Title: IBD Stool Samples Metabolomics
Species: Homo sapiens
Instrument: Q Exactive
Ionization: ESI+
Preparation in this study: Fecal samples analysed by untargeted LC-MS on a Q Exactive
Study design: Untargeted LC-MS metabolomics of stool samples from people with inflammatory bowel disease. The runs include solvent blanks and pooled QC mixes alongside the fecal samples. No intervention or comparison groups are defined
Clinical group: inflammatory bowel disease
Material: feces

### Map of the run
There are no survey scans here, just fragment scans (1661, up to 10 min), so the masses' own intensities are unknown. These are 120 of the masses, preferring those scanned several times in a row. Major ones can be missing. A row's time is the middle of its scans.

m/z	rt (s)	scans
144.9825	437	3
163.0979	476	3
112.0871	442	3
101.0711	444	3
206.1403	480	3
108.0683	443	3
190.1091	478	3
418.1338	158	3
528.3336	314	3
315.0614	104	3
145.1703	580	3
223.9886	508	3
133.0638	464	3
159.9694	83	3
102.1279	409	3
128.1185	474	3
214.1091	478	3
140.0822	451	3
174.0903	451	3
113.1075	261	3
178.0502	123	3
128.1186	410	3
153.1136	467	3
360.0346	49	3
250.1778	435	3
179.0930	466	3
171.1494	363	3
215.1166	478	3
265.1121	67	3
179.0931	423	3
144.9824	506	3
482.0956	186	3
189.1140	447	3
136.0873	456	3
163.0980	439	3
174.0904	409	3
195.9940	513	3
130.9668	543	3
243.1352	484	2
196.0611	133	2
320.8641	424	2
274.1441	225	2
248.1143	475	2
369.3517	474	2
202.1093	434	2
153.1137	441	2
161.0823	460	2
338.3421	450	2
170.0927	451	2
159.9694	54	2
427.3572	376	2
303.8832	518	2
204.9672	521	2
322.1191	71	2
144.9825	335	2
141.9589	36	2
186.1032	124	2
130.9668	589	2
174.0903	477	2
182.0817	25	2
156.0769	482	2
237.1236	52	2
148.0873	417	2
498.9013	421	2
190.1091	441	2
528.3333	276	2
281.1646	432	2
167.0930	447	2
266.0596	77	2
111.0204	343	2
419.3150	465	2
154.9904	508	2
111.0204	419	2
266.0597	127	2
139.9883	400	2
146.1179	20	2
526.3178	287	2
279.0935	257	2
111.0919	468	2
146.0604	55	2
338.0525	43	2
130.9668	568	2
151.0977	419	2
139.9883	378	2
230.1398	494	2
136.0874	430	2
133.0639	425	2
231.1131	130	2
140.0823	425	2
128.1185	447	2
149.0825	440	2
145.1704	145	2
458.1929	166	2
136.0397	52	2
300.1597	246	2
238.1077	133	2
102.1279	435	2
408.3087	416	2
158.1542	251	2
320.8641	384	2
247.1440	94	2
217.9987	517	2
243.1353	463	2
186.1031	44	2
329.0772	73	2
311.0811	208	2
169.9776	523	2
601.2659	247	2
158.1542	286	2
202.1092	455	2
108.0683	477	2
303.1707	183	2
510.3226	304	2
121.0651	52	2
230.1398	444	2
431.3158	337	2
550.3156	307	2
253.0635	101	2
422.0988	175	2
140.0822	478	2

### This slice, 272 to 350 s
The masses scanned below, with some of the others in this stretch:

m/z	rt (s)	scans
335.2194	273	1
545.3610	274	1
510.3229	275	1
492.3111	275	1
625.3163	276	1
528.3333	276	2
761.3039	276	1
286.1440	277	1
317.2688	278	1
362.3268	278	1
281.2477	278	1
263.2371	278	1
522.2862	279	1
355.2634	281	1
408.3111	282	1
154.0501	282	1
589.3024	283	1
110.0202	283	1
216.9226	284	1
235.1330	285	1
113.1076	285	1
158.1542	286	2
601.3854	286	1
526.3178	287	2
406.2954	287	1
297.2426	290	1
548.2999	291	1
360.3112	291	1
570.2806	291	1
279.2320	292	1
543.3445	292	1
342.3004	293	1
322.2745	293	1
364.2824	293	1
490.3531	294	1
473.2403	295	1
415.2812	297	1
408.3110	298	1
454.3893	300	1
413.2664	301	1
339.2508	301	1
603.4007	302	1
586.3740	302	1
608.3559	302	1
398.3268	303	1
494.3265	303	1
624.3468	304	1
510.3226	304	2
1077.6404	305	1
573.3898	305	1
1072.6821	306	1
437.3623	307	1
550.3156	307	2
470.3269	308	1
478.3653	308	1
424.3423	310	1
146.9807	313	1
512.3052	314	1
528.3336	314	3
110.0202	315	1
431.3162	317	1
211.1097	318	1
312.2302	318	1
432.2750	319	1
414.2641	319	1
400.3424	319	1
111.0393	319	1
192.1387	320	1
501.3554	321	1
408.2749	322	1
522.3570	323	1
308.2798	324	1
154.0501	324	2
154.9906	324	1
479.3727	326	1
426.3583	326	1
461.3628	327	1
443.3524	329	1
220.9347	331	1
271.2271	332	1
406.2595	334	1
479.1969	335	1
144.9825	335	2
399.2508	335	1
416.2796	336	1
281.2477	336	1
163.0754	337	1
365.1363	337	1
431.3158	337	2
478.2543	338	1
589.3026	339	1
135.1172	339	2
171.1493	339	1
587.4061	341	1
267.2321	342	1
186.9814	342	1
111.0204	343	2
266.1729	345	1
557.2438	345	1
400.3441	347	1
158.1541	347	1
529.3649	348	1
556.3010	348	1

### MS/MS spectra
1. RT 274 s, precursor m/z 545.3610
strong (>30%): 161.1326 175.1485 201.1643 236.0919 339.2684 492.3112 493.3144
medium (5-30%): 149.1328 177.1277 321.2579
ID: Tentatively CC(CCC(=O)Nc1ccc(O)c(C(=O)O)c1)C1CCC2C3C(O)CC4CC(O)CCC4(C)C3CCC12C or a related isomer (C31H45NO6, [M+NH4]+). Estimated probability 0.51. Class: Steroids and steroid derivatives.
Possible structures for C31H45NO6 [M+NH4]+ (probability): CC(CCC(=O)Nc1ccc(O)c(C(=O)O)c1)C1CCC2C3C(O)CC4CC(O)CCC4(C)C3CCC12C, p=39% | none of these, p=61%

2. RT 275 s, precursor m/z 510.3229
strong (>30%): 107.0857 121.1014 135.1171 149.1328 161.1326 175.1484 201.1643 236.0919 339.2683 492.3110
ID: Comes out with scan 1, and the two masses fit one molecule, C31H45NO6, as [M+NH4]+ there and [M+H-H2O]+ here. The ion is then C31H44NO5+.
Possible structures for C31H45NO6 [M+H-H2O]+ (probability): CC(CCC(=O)Nc1ccc(O)c(C(=O)O)c1)C1CCC2C3CCC4CC(O)CCC4(C)C3CC(O)C12C (in silico), p=20% | none of these, p=80%

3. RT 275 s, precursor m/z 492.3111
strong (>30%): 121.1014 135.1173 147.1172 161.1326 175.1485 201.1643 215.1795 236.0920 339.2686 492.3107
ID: Ion C31H42NO4+, likely [M+H-2H2O]+ of C31H45NO6; structure open. Estimated probability 0.86. Class: Steroids and steroid derivatives.
Possible structures for C31H45NO6 [M+H-2H2O]+ (probability): CC(CCC(=O)Nc1ccc(O)c(C(=O)O)c1)C1CCC2C3CCC4CC(O)CCC4(C)C3CC(O)C12C (in silico), p=12% | CC(CCC(=O)Nc1ccc(O)c(C(=O)O)c1)C1CCC2C3C(O)CC4CC(O)CCC4(C)C3CCC12C, p=5% | none of these, p=83%

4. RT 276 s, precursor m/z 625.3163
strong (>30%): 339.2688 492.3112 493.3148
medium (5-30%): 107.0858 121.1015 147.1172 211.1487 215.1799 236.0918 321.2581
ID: Ion C31H49N2O9S+, likely [M+NH4]+ of C31H45NO9S; structure open. Estimated probability 0.90. Class: Steroids and steroid derivatives.
Possible structures for C31H45NO9S [M+NH4]+ (probability): CC(CCC(=O)Nc1ccc(O)c(C(=O)O)c1)C1CCC2C3C(O)CC4CC(OS(=O)(=O)O)CCC4(C)C3CCC12C (in silico), p=12% | CC(CCC(=O)Nc1ccc(O)c(C(=O)O)c1)C1CCC2C3C(OS(=O)(=O)O)CC4CC(O)CCC4(C)C3CCC12C (in silico), p=3% | none of these, p=85%

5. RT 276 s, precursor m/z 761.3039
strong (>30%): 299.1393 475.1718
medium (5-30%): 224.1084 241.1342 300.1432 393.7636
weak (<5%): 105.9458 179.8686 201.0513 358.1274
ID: Ion C39H45N4O12+, likely [M+H]+ of C39H44N4O12; structure open. Estimated probability 0.90. Class: Tetrapyrroles and derivatives.
Possible structures for C39H44N4O12 [M+H]+ (probability): Bilirubin glucuronide, C=CC1=C(C)C(=Cc2[nH]c(Cc3[nH]c(C=C4NC(=O)C(C)=C4C=C)c(C)c3CCC(=O)O)c(CCC(=O)OC3OC(C(=O)O)C(O)C(O)C3O)c2C)NC1=O, p=25% | mono(glucosyluronic acid)bilirubin, C=CC1=C(C)C(=Cc2[nH]c(Cc3[nH]c(C=C4NC(=O)C(C)=C4C=C)c(C)c3CCC(=O)OC3OC(C(=O)O)C(O)C(O)C3O)c(CCC(=O)O)c2C)NC1=O, p=21% | C=CC1=C(C)C(=Cc2[nH]c(Cc3[nH]c(C=C4NC(=O)C(C)=C4C=C)c(C)c3CCC(=O)O)c(CCC(=O)OC3C(O)OC(C(=O)O)C(O)C3O)c2C)NC1=O, p=6% | none of these, p=48%

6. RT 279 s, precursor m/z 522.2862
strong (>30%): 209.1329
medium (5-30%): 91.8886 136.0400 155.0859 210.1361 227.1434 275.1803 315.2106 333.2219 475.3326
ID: Low-mass fragments fit 155.0859 C12H11+. Candidate ion formulas, none certain: C31H40NO6+ 0.26. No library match.

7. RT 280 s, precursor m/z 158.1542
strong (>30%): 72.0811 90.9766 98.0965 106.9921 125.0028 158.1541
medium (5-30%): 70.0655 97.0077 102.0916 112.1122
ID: Neutral losses: C2H6O to 112.1122, C4H8 to 102.0916. Ion formula probably C9H20NO+.

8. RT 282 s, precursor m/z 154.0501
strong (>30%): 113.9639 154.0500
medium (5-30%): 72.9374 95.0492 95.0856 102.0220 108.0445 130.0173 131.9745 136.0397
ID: Neutral losses: H2O to 136.0397, CH2O2 to 108.0445. Ion C7H8NO3+, likely [M+H]+ of C7H7NO3; structure open.

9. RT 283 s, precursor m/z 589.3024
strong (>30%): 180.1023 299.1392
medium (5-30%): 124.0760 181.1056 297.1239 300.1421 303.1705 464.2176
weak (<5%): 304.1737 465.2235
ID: Tentatively C=CC1=C(C)C(Cc2[nH]c(Cc3[nH]c(C=C4NC(=O)C(C)=C4CC)c(C)c3CCC(=O)O)c(CCC(=O)O)c2C)NC1=O or a related isomer (C33H40N4O6, [M+H]+). Estimated probability 0.51. Class: Tetrapyrroles and derivatives.

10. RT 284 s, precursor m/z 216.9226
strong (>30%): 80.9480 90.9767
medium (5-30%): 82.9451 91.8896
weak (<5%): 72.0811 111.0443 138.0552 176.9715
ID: Likely salt cluster ion: C2O2ClF3Na3+. Estimated probability 0.97.

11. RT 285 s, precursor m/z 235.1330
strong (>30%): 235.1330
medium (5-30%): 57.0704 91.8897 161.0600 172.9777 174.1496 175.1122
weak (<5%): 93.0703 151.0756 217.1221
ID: Neutral losses: H2O to 217.1221, C2H4O2 to 175.1122. Ion C14H19O3+, likely [M+H]+ of C14H18O3; structure open. Estimated probability 0.82.
Possible structures for C14H18O3 [M+H]+ (probability): Stiripentol, CC(C)(C)C(O)C=Cc1ccc2c(c1)OCO2, p=33% | none of these, p=67%

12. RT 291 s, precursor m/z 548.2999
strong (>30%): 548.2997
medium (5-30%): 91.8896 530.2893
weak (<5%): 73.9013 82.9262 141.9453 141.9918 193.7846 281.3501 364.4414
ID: Neutral losses: H2O to 530.2893. Ion formula probably C31H43NNaO6+. This ion alone may not settle the call.

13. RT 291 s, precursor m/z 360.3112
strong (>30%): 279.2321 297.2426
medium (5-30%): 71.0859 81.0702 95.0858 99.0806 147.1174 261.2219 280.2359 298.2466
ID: Ion C20H42NO4+, likely [M+NH4]+ of C20H38O4; structure open. Estimated probability 0.88. Class: Fatty Acyls.

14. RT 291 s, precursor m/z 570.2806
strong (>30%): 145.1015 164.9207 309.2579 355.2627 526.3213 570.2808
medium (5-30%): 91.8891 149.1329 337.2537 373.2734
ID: Low-mass fragments fit 149.1329 C11H17+, 145.1015 C11H13+. No confident formula. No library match.

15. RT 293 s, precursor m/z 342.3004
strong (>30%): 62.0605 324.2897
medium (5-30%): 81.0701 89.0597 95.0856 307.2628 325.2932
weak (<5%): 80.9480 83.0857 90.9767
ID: Neutral losses: H2O to 324.2897. A weak lead: NAE 18:1;O, C20H39NO3, [M+H]+. Estimated probability 0.95.

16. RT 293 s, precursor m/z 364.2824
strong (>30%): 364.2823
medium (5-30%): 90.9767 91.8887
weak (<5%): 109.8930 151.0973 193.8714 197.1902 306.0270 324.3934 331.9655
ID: Elutes with scan 15, and together they fit one molecule, C20H39NO3, as [M+H]+ there and [M+Na]+ here. The ion is then C20H39NNaO3+.

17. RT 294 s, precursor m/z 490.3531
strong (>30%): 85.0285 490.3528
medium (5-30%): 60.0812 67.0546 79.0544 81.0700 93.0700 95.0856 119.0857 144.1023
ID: A weak lead: CAR 22:5;O, C29H47NO5, [M+H]+. Estimated probability 0.51.

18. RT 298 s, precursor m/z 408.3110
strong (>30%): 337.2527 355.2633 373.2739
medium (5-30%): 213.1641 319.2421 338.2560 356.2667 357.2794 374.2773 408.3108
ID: Neutral losses: H2O + NH3 to 373.2739. Tentatively 7alpha-hydroxy-3-oxo-5beta-cholan-24-oate, CC(CCC(=O)O)C1CCC2C3C(O)CC4CC(=O)CCC4(C)C3CCC12C or a related isomer (C24H38O4, [M+NH4]+). Estimated probability 0.69. Class: Steroids and steroid derivatives.
Possible structures for C24H38O4 [M+NH4]+ (probability): 7alpha-hydroxy-3-oxo-5beta-cholan-24-oate, CC(CCC(=O)O)C1CCC2C3C(O)CC4CC(=O)CCC4(C)C3CCC12C, p=42% | 12alpha-hydroxy-3-oxo-5beta-cholan-24-oate, CC(CCC(=O)O)C1CCC2C3CCC4CC(=O)CCC4(C)C3CC(O)C12C, p=24% | 3beta-Hydroxy-11-oxo-5beta-cholan-24-oic Acid, CC(CCC(=O)O)C1CCC2C3CCC4CC(O)CCC4(C)C3C(=O)CC12C, p=6% | CC(CCC(=O)O)C1CCC2C3CC(=O)C4CC(O)CCC4(C)C3CCC12C, p=5% | none of these, p=23%

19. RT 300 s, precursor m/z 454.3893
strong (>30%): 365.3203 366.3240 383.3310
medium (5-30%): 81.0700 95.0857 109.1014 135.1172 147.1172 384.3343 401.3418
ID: Ion C27H52NO4+, likely [M+NH4]+ of C27H48O4; structure open. Estimated probability 0.98. Class: Steroids and steroid derivatives.
Possible structures for C27H48O4 [M+NH4]+ (probability): Cholestane-3,7,12,25-tetrol, CC(CCCC(C)(C)O)C1CCC2C3C(O)CC4CC(O)CCC4(C)C3CC(O)C12C, p=11% | 5beta-cholestane-3alpha,7alpha,12alpha,26-tetrol, CC(CO)CCCC(C)C1CCC2C3C(O)CC4CC(O)CCC4(C)C3CC(O)C12C, p=8% | 5beta-cholestane-3alpha,7alpha,12alpha,24-tetrol, CC(C)C(O)CCC(C)C1CCC2C3C(O)CC4CC(O)CCC4(C)C3CC(O)C12C, p=5% | 5beta-Cholestane-3alpha,7alpha,12alpha,23-tetrol, CC(C)CC(O)CC(C)C1CCC2C3C(O)CC4CC(O)CCC4(C)C3CC(O)C12C, p=3% | none of these, p=73%

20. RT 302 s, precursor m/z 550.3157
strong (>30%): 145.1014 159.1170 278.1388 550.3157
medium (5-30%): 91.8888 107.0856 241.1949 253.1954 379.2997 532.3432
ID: Ion formula probably C31H45NNaO6+. This scan alone may not settle the call. Estimated probability 0.67.

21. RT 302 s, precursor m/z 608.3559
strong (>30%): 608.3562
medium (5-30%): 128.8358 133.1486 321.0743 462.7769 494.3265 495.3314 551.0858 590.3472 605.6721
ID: Ion formula probably C34H51NNaO7+. This ion alone may not settle the call.

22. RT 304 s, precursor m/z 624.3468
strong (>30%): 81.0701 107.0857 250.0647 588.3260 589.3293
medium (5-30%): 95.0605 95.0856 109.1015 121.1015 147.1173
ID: Neutral losses: 2 H2O to 588.3260. Low-mass fragments fit 147.1173 C11H15+, 107.0857 C8H11+, 95.0856 C7H11+, 95.0605 C5H7N2+, 81.0701 C6H9+. Candidate ion formulas, none certain: C35H50N3O5S+ 0.08. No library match.

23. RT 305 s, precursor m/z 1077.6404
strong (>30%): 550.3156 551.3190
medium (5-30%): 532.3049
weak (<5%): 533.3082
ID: Ion formula probably C62H90N2NaO12+. Much of the strong signal is not assigned to this ion.

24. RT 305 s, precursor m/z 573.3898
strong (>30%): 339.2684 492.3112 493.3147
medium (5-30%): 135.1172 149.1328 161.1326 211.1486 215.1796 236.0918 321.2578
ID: Ion C33H53N2O6+, likely [M+NH4]+ of C33H49NO6; structure open. Estimated probability 0.74. Class: Steroids and steroid derivatives.

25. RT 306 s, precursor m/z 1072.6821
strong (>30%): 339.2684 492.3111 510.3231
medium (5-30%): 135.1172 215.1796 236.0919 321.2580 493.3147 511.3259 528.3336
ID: Ion formula probably C62H94N3O12+. This ion alone may not settle the call. Estimated probability 0.83.

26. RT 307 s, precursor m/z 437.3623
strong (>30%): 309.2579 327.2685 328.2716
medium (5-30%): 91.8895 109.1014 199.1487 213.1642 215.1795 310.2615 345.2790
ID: Ion C27H49O4+, likely [M+H]+ of C27H48O4; structure open. Much of the strong signal is not assigned to this ion.

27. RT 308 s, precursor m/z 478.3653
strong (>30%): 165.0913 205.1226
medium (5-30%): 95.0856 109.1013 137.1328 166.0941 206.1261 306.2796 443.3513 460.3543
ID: Neutral losses: H2O to 460.3543. Low-mass fragments fit 165.0913 C10H13O2+, 137.1328 C10H17+, 109.1013 C8H13+, 95.0856 C7H11+. Candidate ion formulas, none certain: C27H48N3O4+ 0.44. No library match.

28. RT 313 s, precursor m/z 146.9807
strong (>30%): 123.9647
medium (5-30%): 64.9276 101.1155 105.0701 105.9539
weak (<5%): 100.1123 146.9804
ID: Reads as inorganic or metal-containing ion. Estimated probability 0.80.

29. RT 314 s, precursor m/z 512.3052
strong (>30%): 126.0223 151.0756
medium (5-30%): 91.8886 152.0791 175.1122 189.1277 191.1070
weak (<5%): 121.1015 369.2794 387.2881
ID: Ion C27H46NO6S+, likely [M+H]+ of C27H45NO6S; structure open. Estimated probability 0.82.
Possible structures for C27H45NO6S [M+H]+ (probability): Cc1c(O)cc2c(c1C)OC(C)(CCCC(C)CCCC(C)CCC(=O)NCCS(=O)(=O)O)CC2 (in silico), p=17% | none of these, p=83%

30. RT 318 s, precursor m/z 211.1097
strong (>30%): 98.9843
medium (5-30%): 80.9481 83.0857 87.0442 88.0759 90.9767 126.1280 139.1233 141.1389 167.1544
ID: Tentatively Di-n-butyl phosphate, CCCCOP(=O)(O)OCCCC or a related isomer (C8H19O4P, [M+H]+). Estimated probability 0.66. Class: Organic phosphoric acids and derivatives.
Possible structures for C8H19O4P [M+H]+ (probability): Di-n-butyl phosphate, CCCCOP(=O)(O)OCCCC, p=40% | 2-Ethylhexyl dihydrogen phosphate, CCCCC(CC)COP(=O)(O)O, p=8% | Octyl dihydrogen phosphate, CCCCCCCCOP(=O)(O)O, p=6% | none of these, p=46%

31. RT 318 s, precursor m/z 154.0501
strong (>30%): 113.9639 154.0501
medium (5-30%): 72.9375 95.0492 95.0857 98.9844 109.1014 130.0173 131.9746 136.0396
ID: Neutral losses: H2O to 136.0396. Ion C7H8NO3+, likely [M+H]+ of C7H7NO3; structure open.

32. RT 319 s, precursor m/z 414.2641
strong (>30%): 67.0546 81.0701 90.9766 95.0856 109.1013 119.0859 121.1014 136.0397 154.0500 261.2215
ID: Likely the lipid FA 18:3 amide of 5-aminosalicylic acid (C25H35NO4, [M+H]+). Estimated probability 0.72.

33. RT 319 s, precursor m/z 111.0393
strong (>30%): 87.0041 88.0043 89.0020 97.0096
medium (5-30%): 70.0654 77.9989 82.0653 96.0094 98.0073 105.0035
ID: No confident formula. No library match.

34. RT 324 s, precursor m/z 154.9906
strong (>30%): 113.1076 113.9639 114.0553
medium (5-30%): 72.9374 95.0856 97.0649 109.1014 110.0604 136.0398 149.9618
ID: No confident formula. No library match.

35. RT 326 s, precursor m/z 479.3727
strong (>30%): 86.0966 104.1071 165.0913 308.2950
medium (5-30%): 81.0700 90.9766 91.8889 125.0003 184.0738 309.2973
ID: Low-mass fragments fit 165.0913 C10H13O2+, 104.1071 C5H14NO+, 86.0966 C5H12N+, 81.0700 C6H9+. No confident formula. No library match.

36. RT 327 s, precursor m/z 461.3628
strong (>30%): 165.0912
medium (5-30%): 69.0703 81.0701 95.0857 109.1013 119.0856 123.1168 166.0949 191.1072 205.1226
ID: Tentatively 13'-carboxy-alpha-tocopherol, Cc1c(C)c2c(c(C)c1O)CCC(C)(CCCC(C)CCCC(C)CCCC(C)C(=O)O)O2 or a related isomer (C29H48O4, [M+H]+). Estimated probability 0.51. Class: Prenol lipids.
Possible structures for C29H48O4 [M+H]+ (probability): 13'-carboxy-alpha-tocopherol, Cc1c(C)c2c(c(C)c1O)CCC(C)(CCCC(C)CCCC(C)CCCC(C)C(=O)O)O2, p=38% | Cc1c(C)c2c(c(C)c1O)CCC(C)(CCCC(C)CCCC(CCCC(C)C)C(=O)O)O2 (in silico), p=3% | none of these, p=59%

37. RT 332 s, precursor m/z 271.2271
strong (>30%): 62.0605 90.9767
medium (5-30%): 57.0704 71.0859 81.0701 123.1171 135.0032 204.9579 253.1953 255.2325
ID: Composition C16H31O3+; not identified further. This scan alone may not settle the call. Much of the strong signal is not assigned to this ion.

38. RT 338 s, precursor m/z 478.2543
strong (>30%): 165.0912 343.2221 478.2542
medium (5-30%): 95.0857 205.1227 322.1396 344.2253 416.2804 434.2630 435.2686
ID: Low-mass fragments fit 165.0912 C10H13O2+, 95.0857 C7H11+. No confident formula. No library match.

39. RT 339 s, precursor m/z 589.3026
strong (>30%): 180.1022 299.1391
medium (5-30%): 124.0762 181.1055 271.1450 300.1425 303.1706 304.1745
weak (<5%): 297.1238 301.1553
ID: Tentatively C=CC1=C(C)C(Cc2[nH]c(Cc3[nH]c(C=C4NC(=O)C(C)=C4CC)c(C)c3CCC(=O)O)c(CCC(=O)O)c2C)NC1=O or a related isomer (C33H40N4O6, [M+H]+). Estimated probability 0.51. Class: Tetrapyrroles and derivatives.

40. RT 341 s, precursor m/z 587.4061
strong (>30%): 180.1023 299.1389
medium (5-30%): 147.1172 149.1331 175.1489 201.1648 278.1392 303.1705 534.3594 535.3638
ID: Ion formula probably C34H55N2O6+. Estimated probability 0.88.

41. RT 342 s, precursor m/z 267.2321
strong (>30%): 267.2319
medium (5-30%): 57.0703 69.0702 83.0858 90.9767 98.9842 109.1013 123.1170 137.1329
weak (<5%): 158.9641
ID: Composition C17H31O2+; not identified further. This scan alone may not settle the call. Estimated probability 0.91.

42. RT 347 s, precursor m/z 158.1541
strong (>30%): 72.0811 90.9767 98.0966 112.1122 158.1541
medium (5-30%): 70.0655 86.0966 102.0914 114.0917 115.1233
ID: Neutral losses: C2H6O to 112.1122, C4H8 to 102.0914. Ion C9H20NO+, likely [M+H]+ of C9H19NO; structure open. Estimated probability 0.89.

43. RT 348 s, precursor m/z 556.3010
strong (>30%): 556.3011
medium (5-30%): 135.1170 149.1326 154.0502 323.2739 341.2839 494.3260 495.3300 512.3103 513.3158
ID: Low-mass fragments fit 154.0502 C7H8NO3+, 149.1326 C11H17+, 135.1170 C10H15+. No confident formula. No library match.

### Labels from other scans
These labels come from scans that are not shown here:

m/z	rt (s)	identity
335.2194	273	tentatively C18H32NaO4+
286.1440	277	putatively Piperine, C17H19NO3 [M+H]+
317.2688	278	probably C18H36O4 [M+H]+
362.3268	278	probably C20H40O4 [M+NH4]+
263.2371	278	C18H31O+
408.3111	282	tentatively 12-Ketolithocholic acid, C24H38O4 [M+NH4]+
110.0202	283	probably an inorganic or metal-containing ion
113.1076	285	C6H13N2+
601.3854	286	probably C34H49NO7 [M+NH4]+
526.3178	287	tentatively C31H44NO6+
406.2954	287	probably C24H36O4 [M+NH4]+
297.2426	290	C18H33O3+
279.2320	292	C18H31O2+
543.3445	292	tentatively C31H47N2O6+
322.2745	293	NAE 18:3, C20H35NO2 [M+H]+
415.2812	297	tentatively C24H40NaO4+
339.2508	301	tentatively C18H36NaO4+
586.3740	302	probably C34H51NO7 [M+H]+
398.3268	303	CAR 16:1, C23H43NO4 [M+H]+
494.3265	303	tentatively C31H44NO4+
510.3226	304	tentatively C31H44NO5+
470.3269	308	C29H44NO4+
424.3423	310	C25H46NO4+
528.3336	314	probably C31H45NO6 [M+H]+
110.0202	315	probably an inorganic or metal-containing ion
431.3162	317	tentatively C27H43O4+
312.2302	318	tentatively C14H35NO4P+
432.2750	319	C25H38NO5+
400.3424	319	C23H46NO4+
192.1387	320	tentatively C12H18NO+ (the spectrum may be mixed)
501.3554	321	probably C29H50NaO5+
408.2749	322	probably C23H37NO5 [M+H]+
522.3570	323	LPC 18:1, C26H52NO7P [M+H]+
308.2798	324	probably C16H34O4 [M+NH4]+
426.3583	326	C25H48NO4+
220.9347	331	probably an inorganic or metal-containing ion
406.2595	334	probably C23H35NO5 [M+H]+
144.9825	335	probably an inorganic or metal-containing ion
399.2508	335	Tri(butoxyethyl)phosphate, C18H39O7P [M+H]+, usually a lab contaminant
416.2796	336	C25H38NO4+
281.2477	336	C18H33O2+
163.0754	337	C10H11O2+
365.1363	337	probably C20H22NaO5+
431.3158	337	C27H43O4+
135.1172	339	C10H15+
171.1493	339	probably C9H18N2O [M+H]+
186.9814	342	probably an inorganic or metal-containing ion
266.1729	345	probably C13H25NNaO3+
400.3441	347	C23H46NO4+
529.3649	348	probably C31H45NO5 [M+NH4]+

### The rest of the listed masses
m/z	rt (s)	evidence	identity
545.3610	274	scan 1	tentatively CC(CCC(=O)Nc1ccc(O)c(C(=O)O)c1)C1CCC2C3C(O)CC4CC(O)CCC4(C)C3CCC12C or an isomer, C31H45NO6 [M+NH4]+
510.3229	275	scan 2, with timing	probably [M+H-H2O]+ of the molecule that gives 545.3610 (C31H45NO6)
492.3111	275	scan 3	probably C31H45NO6 [M+H-2H2O]+
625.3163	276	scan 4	probably C31H45NO9S [M+NH4]+
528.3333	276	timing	probably [M+H]+ of the molecule that gives 545.3610 (C31H45NO6)
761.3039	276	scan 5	probably C39H44N4O12 [M+H]+
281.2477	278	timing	probably [M+H-2H2O]+ of the molecule that gives 317.2688 (C18H36O4)
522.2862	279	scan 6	unknown
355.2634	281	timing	probably [M+H-2H2O]+ of the molecule that gives 408.3111 (tentatively 12-Ketolithocholic acid)
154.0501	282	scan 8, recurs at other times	probably C7H7NO3 [M+H]+ (perhaps background, or a peak's tail)
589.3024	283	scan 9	tentatively C=CC1=C(C)C(Cc2[nH]c(Cc3[nH]c(C=C4NC(=O)C(C)=C4CC)c(C)c3CCC(=O)O)c(CCC(=O)O)c2C)NC1=O or an isomer, C33H40N4O6 [M+H]+
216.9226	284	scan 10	probably a salt cluster ion
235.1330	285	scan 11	probably C14H18O3 [M+H]+
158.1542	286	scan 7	tentatively C9H20NO+
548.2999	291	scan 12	tentatively C31H43NNaO6+
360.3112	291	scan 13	probably C20H38O4 [M+NH4]+
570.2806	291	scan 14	unknown
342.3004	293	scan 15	tentatively NAE 18:1;O, C20H39NO3 [M+H]+
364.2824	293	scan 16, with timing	probably [M+Na]+ of the molecule that gives 342.3004 (tentatively NAE 18:1;O)
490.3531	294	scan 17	tentatively CAR 22:5;O, C29H47NO5 [M+H]+
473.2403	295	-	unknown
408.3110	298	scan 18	tentatively 7alpha-hydroxy-3-oxo-5beta-cholan-24-oate or an isomer, C24H38O4 [M+NH4]+
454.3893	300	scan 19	probably C27H48O4 [M+NH4]+
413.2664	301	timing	probably [M+Na]+ of the molecule that gives 408.3110 (tentatively 7alpha-hydroxy-3-oxo-5beta-cholan-24-oate or an isomer)
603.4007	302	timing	probably [M+NH4]+ of the molecule that gives 586.3740 (C34H51NO7)
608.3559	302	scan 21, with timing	probably [M+Na]+ of the molecule that gives 586.3740 (C34H51NO7)
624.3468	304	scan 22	unknown
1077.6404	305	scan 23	tentatively C62H90N2NaO12+ (the spectrum may be mixed)
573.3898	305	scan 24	probably C33H49NO6 [M+NH4]+
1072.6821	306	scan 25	tentatively C62H94N3O12+
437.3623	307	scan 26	probably C27H48O4 [M+H]+ (the spectrum may be mixed)
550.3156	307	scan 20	tentatively C31H45NNaO6+
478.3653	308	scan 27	unknown
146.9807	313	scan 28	probably an inorganic or metal-containing ion
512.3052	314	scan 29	probably C27H45NO6S [M+H]+
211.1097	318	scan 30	tentatively Di-n-butyl phosphate or an isomer, C8H19O4P [M+H]+, usually a lab contaminant
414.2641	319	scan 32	likely FA 18:3 amide of 5-aminosalicylic acid, C25H35NO4 [M+H]+
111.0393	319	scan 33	unknown
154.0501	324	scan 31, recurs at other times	probably C7H7NO3 [M+H]+ (perhaps background, or a peak's tail)
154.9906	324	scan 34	unknown
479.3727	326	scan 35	unknown
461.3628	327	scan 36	tentatively 13'-carboxy-alpha-tocopherol or an isomer, C29H48O4 [M+H]+
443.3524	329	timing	probably [M+H-H2O]+ of the molecule that gives 461.3628 (tentatively 13'-carboxy-alpha-tocopherol or an isomer)
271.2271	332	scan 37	probably C16H31O3+ (the spectrum may be mixed)
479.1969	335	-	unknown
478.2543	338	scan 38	unknown
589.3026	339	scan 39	tentatively C=CC1=C(C)C(Cc2[nH]c(Cc3[nH]c(C=C4NC(=O)C(C)=C4CC)c(C)c3CCC(=O)O)c(CCC(=O)O)c2C)NC1=O or an isomer, C33H40N4O6 [M+H]+
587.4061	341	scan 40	tentatively C34H55N2O6+
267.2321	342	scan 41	probably C17H31O2+
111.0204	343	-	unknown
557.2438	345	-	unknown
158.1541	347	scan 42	probably C9H19NO [M+H]+
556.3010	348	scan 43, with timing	probably [M+2Na-H]+ of the molecule that gives 529.3649 (C31H45NO5)

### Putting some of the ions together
- At 274 s, 3 masses probably come from one molecule, tentatively CC(CCC(=O)Nc1ccc(O)c(C(=O)O)c1)C1CCC2C3C(O)CC4CC(O)CCC4(C)C3CCC12C or an isomer (C31H45NO6): 545.3610 [M+NH4]+, 528.3333 [M+H]+ and 510.3229 [M+H-H2O]+.
- At 278 s, 2 masses probably come from one molecule, C18H36O4: 317.2688 [M+H]+ and 281.2477 [M+H-2H2O]+.
- At 282 s, 2 masses probably come from one molecule, tentatively 12-Ketolithocholic acid (C24H38O4): 408.3111 [M+NH4]+ and 355.2634 [M+H-2H2O]+.
- At 293 s, 2 masses probably come from one molecule, tentatively NAE 18:1;O (C20H39NO3): 342.3004 [M+H]+ and 364.2824 [M+Na]+.
- At 298 s, 2 masses probably come from one molecule, tentatively 7alpha-hydroxy-3-oxo-5beta-cholan-24-oate or an isomer (C24H38O4): 408.3110 [M+NH4]+ and 413.2664 [M+Na]+.
- At 302 s, 3 masses probably come from one molecule, C34H51NO7: 586.3740 [M+H]+, 608.3559 [M+Na]+ and 603.4007 [M+NH4]+.
- At 327 s, 2 masses probably come from one molecule, tentatively 13'-carboxy-alpha-tocopherol or an isomer (C29H48O4): 461.3628 [M+H]+ and 443.3524 [M+H-H2O]+.
- At 348 s, 2 masses probably come from one molecule, C31H45NO5: 529.3649 [M+NH4]+ and 556.3010 [M+2Na-H]+.